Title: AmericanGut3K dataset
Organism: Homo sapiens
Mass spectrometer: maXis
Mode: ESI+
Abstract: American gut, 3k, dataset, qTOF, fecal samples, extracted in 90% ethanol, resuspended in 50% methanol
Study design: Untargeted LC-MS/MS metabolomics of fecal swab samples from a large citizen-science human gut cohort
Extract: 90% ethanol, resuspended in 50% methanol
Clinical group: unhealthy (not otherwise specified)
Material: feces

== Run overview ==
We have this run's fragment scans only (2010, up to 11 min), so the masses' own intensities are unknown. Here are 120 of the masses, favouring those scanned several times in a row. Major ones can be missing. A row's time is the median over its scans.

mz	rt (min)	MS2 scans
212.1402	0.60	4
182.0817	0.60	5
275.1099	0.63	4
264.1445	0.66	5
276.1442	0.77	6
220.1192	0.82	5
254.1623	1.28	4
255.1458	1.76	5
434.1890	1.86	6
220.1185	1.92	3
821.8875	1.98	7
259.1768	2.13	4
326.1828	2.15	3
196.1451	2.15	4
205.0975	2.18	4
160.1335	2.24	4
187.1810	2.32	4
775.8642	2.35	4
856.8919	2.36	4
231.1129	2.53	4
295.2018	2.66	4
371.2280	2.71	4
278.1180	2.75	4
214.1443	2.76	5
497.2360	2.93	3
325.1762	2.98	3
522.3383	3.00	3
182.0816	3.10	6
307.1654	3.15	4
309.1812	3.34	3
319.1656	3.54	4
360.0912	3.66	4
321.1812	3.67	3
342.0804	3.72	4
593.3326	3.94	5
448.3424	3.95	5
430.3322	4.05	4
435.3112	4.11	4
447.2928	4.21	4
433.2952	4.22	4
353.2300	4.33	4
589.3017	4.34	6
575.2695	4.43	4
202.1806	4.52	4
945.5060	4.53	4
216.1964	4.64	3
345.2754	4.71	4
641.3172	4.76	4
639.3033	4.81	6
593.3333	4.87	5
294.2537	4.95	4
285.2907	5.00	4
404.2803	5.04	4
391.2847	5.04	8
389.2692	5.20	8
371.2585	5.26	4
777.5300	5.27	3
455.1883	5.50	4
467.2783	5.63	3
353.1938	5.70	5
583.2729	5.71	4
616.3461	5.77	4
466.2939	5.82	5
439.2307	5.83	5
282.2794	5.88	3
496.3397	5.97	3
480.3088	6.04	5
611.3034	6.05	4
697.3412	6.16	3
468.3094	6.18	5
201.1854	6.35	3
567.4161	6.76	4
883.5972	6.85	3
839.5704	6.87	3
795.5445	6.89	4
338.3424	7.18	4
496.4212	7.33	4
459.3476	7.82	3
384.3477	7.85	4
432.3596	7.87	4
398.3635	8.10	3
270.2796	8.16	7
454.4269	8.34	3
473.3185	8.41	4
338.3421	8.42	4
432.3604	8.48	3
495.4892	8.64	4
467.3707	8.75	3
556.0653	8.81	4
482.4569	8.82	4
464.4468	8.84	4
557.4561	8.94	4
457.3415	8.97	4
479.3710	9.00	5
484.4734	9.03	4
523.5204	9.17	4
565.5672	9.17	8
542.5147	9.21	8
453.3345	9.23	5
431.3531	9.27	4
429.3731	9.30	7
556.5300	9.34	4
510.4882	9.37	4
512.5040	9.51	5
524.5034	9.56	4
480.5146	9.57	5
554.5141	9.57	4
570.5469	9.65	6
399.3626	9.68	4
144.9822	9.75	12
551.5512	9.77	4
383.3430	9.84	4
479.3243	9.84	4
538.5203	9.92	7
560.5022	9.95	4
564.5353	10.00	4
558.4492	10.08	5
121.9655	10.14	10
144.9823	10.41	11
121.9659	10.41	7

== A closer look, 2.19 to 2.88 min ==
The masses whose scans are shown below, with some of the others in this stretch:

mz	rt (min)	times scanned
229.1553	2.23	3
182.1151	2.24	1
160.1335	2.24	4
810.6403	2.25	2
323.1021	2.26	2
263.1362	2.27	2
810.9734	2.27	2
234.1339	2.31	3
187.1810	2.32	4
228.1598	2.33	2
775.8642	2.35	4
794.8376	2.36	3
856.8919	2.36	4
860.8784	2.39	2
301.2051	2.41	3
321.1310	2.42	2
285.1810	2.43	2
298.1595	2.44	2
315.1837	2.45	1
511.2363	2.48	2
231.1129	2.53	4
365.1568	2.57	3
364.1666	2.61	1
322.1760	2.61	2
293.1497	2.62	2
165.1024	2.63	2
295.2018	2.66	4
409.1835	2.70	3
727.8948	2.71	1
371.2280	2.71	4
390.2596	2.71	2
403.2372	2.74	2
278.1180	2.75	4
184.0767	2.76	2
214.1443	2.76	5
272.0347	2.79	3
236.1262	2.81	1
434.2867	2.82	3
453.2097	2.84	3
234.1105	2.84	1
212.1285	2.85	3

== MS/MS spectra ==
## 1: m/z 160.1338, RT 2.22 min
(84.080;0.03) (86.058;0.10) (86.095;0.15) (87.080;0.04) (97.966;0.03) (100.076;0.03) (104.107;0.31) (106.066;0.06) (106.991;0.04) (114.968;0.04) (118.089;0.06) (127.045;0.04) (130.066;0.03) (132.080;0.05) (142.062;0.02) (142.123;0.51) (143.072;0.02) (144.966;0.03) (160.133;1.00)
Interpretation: The ion is C8H18NO2+.
Fragment ions:
m/z 84.080 C5H10N+ (C3H8O2 lost)
m/z 87.080 C5H11O+ (C3H7NO lost)
m/z 100.076 C5H10NO+ (C3H8O lost)
m/z 104.107 C5H14NO+ (C3H4O lost)
m/z 142.123 C8H16NO+ (H2O lost)
m/z 160.133 C8H18NO2+ (precursor)

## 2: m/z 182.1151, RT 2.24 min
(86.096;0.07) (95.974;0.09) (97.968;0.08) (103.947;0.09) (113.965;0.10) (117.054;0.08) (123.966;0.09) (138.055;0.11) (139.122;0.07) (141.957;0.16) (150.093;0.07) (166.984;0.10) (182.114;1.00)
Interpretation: The ion is C8H17NNaO2+. This ion alone may not settle the call.

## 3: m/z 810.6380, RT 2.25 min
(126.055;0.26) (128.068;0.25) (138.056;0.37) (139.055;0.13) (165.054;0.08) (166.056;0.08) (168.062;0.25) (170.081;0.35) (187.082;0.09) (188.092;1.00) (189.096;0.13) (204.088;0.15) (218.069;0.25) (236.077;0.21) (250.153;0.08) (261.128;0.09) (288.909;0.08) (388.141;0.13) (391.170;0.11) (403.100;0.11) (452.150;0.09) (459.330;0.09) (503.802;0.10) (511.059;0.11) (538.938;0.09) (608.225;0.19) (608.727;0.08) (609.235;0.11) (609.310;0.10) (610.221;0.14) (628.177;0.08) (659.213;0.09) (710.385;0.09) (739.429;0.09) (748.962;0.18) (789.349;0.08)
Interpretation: By mass alone: 170.081 C8H12NO3+, 139.055 C11H7+, 126.055 C6H8NO2+.

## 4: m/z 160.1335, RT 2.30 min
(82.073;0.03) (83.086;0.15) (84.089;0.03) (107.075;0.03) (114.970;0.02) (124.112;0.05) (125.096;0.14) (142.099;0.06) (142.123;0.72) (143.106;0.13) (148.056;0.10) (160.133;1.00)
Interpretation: Neutral formula C8H17NO2 ([M+H]+); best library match Pregabalin, SMILES CC(C)CC(CN)CC(=O)O.
Fragment ions:
m/z 83.086 C6H11+ (C2H7NO2 lost)
m/z 124.112 C8H14N+ (2 H2O lost)
m/z 125.096 C8H13O+ (H2O + NH3 lost)
m/z 142.123 C8H16NO+ (H2O lost)
m/z 143.106 C8H15O2+ (NH3 lost)
m/z 160.133 C8H18NO2+ (precursor)

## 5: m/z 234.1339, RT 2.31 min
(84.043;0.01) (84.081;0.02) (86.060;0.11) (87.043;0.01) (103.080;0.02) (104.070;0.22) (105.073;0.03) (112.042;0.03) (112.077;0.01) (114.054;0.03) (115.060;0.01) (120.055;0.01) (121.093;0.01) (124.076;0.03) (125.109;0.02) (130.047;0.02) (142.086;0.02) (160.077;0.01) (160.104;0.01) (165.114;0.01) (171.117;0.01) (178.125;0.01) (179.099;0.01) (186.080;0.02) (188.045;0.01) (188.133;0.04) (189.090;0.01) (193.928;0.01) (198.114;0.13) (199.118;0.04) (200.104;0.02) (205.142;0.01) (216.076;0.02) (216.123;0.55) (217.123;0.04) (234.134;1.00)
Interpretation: [M+H]+ of C10H19NO5; a weak lead is Hopantenic acid, CC(C)(CO)C(O)C(=O)NCCCC(=O)O or something close to it.
Possible structures for C10H19NO5 [M+H]+ (probability):
Hopantenic acid, CC(C)(CO)C(O)C(=O)NCCCC(=O)O, p=0.34
CC(CNC(=O)C(O)C(C)(C)CO)C(=O)O, p=0.29
CC(CC(=O)O)NC(=O)C(O)C(C)(C)CO, p=0.03
other, p=0.34
Fragment ions:
m/z 86.060 C4H8NO+ (C6H12O4 lost)
m/z 104.070 C4H10NO2+ (C6H10O3 lost)
m/z 114.054 C5H8NO2+ (C5H12O3 lost)
m/z 124.076 C7H10NO+
m/z 216.123 C10H18NO4+ (H2O lost)
m/z 234.134 C10H20NO5+ (precursor)

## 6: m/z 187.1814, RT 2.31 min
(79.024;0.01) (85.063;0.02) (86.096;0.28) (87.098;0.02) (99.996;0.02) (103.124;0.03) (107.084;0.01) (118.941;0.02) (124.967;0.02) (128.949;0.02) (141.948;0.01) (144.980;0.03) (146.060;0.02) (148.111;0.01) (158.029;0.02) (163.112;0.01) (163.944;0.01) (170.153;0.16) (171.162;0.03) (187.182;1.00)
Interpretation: Ion C10H23N2O+, likely [M+H]+ of C10H22N2O; structure open. This scan alone may not settle the call.
Fragment ions:
m/z 86.096 C5H12N+ (C5H11NO lost)
m/z 170.153 C10H20NO+ (NH3 lost)
m/z 187.182 C10H23N2O+ (precursor)

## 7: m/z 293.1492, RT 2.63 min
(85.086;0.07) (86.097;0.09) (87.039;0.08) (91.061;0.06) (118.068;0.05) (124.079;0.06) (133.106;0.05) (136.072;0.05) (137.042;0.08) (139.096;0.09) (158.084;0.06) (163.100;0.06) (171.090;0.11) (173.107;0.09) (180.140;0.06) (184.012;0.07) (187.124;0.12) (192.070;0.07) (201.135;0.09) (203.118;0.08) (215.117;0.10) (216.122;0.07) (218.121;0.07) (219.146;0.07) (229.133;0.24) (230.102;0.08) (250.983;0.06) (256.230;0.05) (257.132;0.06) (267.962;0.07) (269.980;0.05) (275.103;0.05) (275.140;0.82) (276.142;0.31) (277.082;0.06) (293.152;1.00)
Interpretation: Precursor loses CH2O2 + H2O to 229.133. By mass alone: 173.107 C11H13N2+.

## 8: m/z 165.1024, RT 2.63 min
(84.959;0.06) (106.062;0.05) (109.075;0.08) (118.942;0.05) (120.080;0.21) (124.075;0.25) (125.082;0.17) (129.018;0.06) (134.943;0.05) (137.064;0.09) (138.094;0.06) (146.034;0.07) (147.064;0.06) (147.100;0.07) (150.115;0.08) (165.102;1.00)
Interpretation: Best ion formula, uncertain: C9H13N2O+.

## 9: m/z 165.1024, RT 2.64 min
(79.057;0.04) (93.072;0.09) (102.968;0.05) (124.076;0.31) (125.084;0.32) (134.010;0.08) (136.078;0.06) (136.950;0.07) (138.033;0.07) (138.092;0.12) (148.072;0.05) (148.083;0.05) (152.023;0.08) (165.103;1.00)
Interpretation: The ion is C9H13N2O+.
Fragment ions:
m/z 124.076 C7H10NO+ (C2H3N lost)
m/z 138.092 C8H12NO+ (HCN lost)
m/z 165.103 C9H13N2O+ (precursor)

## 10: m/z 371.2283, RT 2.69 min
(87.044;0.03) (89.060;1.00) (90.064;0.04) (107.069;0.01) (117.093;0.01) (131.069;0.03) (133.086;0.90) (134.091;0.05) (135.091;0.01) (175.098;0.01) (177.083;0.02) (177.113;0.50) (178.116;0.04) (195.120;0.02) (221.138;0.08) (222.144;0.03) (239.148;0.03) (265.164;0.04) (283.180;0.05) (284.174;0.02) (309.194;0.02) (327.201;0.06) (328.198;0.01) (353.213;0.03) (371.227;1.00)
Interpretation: The ion is C16H35O9+.
Fragment ions:
m/z 89.060 C4H9O2+
m/z 133.086 C6H13O3+
m/z 177.113 C8H17O4+ (C8H18O5 lost)
m/z 221.138 C10H21O5+ (C6H14O4 lost)
m/z 265.164 C12H25O6+ (C4H10O3 lost)
m/z 327.201 C14H31O8+ (C2H4O lost)
m/z 371.227 C16H35O9+ (precursor)

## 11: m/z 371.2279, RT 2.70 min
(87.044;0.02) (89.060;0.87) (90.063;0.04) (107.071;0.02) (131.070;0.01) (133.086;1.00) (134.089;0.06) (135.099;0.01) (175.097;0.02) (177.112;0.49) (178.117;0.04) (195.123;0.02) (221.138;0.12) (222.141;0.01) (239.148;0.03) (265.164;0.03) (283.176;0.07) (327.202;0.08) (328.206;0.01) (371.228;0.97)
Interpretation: The ion is C16H35O9+.
Fragment ions:
m/z 89.060 C4H9O2+
m/z 133.086 C6H13O3+
m/z 177.112 C8H17O4+ (C8H18O5 lost)
m/z 221.138 C10H21O5+ (C6H14O4 lost)
m/z 283.176 C12H27O7+ (C4H8O2 lost)
m/z 327.202 C14H31O8+ (C2H4O lost)
m/z 371.228 C16H35O9+ (precursor)

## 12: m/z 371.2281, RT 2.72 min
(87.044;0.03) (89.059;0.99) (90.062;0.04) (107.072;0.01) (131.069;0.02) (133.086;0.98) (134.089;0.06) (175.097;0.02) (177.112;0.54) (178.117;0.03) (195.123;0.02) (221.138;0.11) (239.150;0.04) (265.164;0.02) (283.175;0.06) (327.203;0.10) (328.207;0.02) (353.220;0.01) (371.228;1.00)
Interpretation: The ion is C16H35O9+. Likely class: Organooxygen compounds.
Fragment ions:
m/z 89.059 C4H9O2+
m/z 133.086 C6H13O3+
m/z 177.112 C8H17O4+ (C8H18O5 lost)
m/z 221.138 C10H21O5+ (C6H14O4 lost)
m/z 283.175 C12H27O7+ (C4H8O2 lost)
m/z 327.203 C14H31O8+ (C2H4O lost)
m/z 371.228 C16H35O9+ (precursor)

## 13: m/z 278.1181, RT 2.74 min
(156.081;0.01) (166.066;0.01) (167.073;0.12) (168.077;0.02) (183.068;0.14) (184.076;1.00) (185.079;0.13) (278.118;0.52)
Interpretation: C18H16NO2+ fits the precursor's mass; [M+H]+ of C18H15NO2. Structure not assigned.
Fragment ions:
m/z 167.073 C12H9N+•
m/z 183.068 C12H9NO+•
m/z 184.076 C12H10NO+ (C6H6O lost)
m/z 278.118 C18H16NO2+ (precursor)

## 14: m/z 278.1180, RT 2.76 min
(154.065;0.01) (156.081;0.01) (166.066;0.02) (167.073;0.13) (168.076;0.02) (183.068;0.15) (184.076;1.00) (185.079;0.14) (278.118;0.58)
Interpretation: Level 4: C18H15NO2 | [M+H]+.
Fragment ions:
m/z 167.073 C12H9N+•
m/z 183.068 C12H9NO+•
m/z 184.076 C12H10NO+ (C6H6O lost)
m/z 278.118 C18H16NO2+ (precursor)

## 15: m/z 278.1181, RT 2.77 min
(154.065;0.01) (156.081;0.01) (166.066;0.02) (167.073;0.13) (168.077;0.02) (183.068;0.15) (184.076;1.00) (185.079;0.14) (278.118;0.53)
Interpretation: Level 4: C18H15NO2 | [M+H]+.
Fragment ions:
m/z 167.073 C12H9N+•
m/z 183.068 C12H9NO+•
m/z 184.076 C12H10NO+ (C6H6O lost)
m/z 278.118 C18H16NO2+ (precursor)

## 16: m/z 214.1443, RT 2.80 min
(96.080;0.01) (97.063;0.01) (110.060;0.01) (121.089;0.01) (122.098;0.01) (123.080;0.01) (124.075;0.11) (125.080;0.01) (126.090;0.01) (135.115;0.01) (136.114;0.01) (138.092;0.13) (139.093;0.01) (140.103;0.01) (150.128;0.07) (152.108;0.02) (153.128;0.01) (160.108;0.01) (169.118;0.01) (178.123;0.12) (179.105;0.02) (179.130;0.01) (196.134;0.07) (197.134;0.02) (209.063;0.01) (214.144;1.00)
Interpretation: Ion C11H20NO3+, likely [M+H]+ of C11H19NO3; structure open.
Fragment ions:
m/z 110.060 C6H8NO+ (C5H12O2 lost)
m/z 123.080 C8H11O+ (C3H9NO2 lost)
m/z 124.075 C7H10NO+ (C4H10O2 lost)
m/z 126.090 C7H12NO+ (C4H8O2 lost)
m/z 138.092 C8H12NO+ (C3H8O2 lost)
m/z 150.128 C10H16N+ (CH2O2 + H2O lost)
m/z 152.108 C9H14NO+ (C2H6O2 lost)
m/z 153.128 C10H17O+ (CH3NO2 lost)
m/z 178.123 C11H16NO+ (2 H2O lost)
m/z 196.134 C11H18NO2+ (H2O lost)
m/z 214.144 C11H20NO3+ (precursor)

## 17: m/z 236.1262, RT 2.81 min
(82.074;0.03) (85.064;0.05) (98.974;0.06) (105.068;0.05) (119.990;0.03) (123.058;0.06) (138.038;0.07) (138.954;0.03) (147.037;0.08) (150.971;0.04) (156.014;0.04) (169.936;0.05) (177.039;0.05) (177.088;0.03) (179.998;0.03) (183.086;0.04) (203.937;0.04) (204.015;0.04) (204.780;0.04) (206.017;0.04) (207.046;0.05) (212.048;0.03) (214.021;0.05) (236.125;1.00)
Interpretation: Elutes with scan 16, and together they fit one molecule, C11H19NO3, as [M+H]+ there and [M+Na]+ here. That would make the ion C11H19NNaO3+.

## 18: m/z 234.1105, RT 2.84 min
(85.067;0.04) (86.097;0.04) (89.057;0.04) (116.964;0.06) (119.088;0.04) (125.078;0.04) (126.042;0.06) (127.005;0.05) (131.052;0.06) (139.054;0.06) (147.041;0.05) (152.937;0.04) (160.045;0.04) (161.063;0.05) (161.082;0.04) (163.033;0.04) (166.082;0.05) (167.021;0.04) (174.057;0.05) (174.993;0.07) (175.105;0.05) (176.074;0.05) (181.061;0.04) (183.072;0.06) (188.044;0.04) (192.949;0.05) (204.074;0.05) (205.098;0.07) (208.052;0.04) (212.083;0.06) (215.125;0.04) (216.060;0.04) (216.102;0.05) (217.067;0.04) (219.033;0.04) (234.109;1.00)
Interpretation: The ion is C11H17NNaO3+. This ion alone may not settle the call.

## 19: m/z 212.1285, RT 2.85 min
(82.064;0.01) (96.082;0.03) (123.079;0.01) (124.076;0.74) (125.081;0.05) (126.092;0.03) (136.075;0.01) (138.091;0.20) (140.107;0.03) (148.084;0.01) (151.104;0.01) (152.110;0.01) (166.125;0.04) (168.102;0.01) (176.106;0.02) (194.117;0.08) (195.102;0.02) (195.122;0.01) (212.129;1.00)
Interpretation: The ion is C11H18NO3+.
Fragment ions:
m/z 124.076 C7H10NO+ (C4H8O2 lost)
m/z 138.091 C8H12NO+ (C3H6O2 lost)
m/z 140.107 C8H14NO+ (C3H4O2 lost)
m/z 194.117 C11H16NO2+ (H2O lost)
m/z 212.129 C11H18NO3+ (precursor)

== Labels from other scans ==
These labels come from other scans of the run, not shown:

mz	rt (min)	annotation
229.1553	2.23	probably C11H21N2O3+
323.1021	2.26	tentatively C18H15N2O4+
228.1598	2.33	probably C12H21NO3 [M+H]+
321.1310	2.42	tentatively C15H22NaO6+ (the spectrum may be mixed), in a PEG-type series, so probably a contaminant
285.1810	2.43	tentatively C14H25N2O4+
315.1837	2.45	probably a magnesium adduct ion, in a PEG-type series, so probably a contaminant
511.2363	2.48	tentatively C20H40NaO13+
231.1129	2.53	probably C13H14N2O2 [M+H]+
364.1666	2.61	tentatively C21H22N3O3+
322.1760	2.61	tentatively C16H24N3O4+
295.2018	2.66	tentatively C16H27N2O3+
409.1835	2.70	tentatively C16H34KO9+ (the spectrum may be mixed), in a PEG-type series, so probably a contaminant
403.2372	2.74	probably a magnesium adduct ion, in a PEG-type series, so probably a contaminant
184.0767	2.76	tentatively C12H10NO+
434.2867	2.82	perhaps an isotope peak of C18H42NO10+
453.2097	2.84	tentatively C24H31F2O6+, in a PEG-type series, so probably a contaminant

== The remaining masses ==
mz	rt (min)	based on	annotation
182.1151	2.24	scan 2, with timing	probably [M+Na]+ of the molecule that gives 160.1335 (putatively Pregabalin)
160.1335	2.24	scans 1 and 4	putatively Pregabalin, C8H17NO2 [M+H]+
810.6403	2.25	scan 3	unknown
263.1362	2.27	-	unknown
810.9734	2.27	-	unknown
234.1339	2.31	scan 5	tentatively Hopantenic acid or an isomer, C10H19NO5 [M+H]+
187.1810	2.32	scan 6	probably C10H22N2O [M+H]+
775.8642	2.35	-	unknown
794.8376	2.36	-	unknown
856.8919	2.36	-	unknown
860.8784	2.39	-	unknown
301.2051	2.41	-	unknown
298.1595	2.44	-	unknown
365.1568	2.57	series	likely an ethoxylated polymer, in a series 44.026 Da apart in neutral mass
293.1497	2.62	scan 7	unknown
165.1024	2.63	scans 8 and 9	tentatively C9H13N2O+
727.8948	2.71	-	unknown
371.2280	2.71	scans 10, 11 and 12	C16H35O9+
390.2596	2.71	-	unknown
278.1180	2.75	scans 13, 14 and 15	probably C18H15NO2 [M+H]+
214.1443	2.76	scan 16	probably C11H19NO3 [M+H]+
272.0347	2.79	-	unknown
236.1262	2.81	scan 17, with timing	probably [M+Na]+ of the molecule that gives 214.1443 (C11H19NO3)
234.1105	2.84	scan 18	probably C11H17NNaO3+
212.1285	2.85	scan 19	C11H18NO3+

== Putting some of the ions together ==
- At 2.24 min, 2 masses probably come from one molecule, putatively Pregabalin (C8H17NO2): 160.1335 [M+H]+ and 182.1151 [M+Na]+.
- At 2.76 min, 2 masses probably come from one molecule, C11H19NO3: 214.1443 [M+H]+ and 236.1262 [M+Na]+.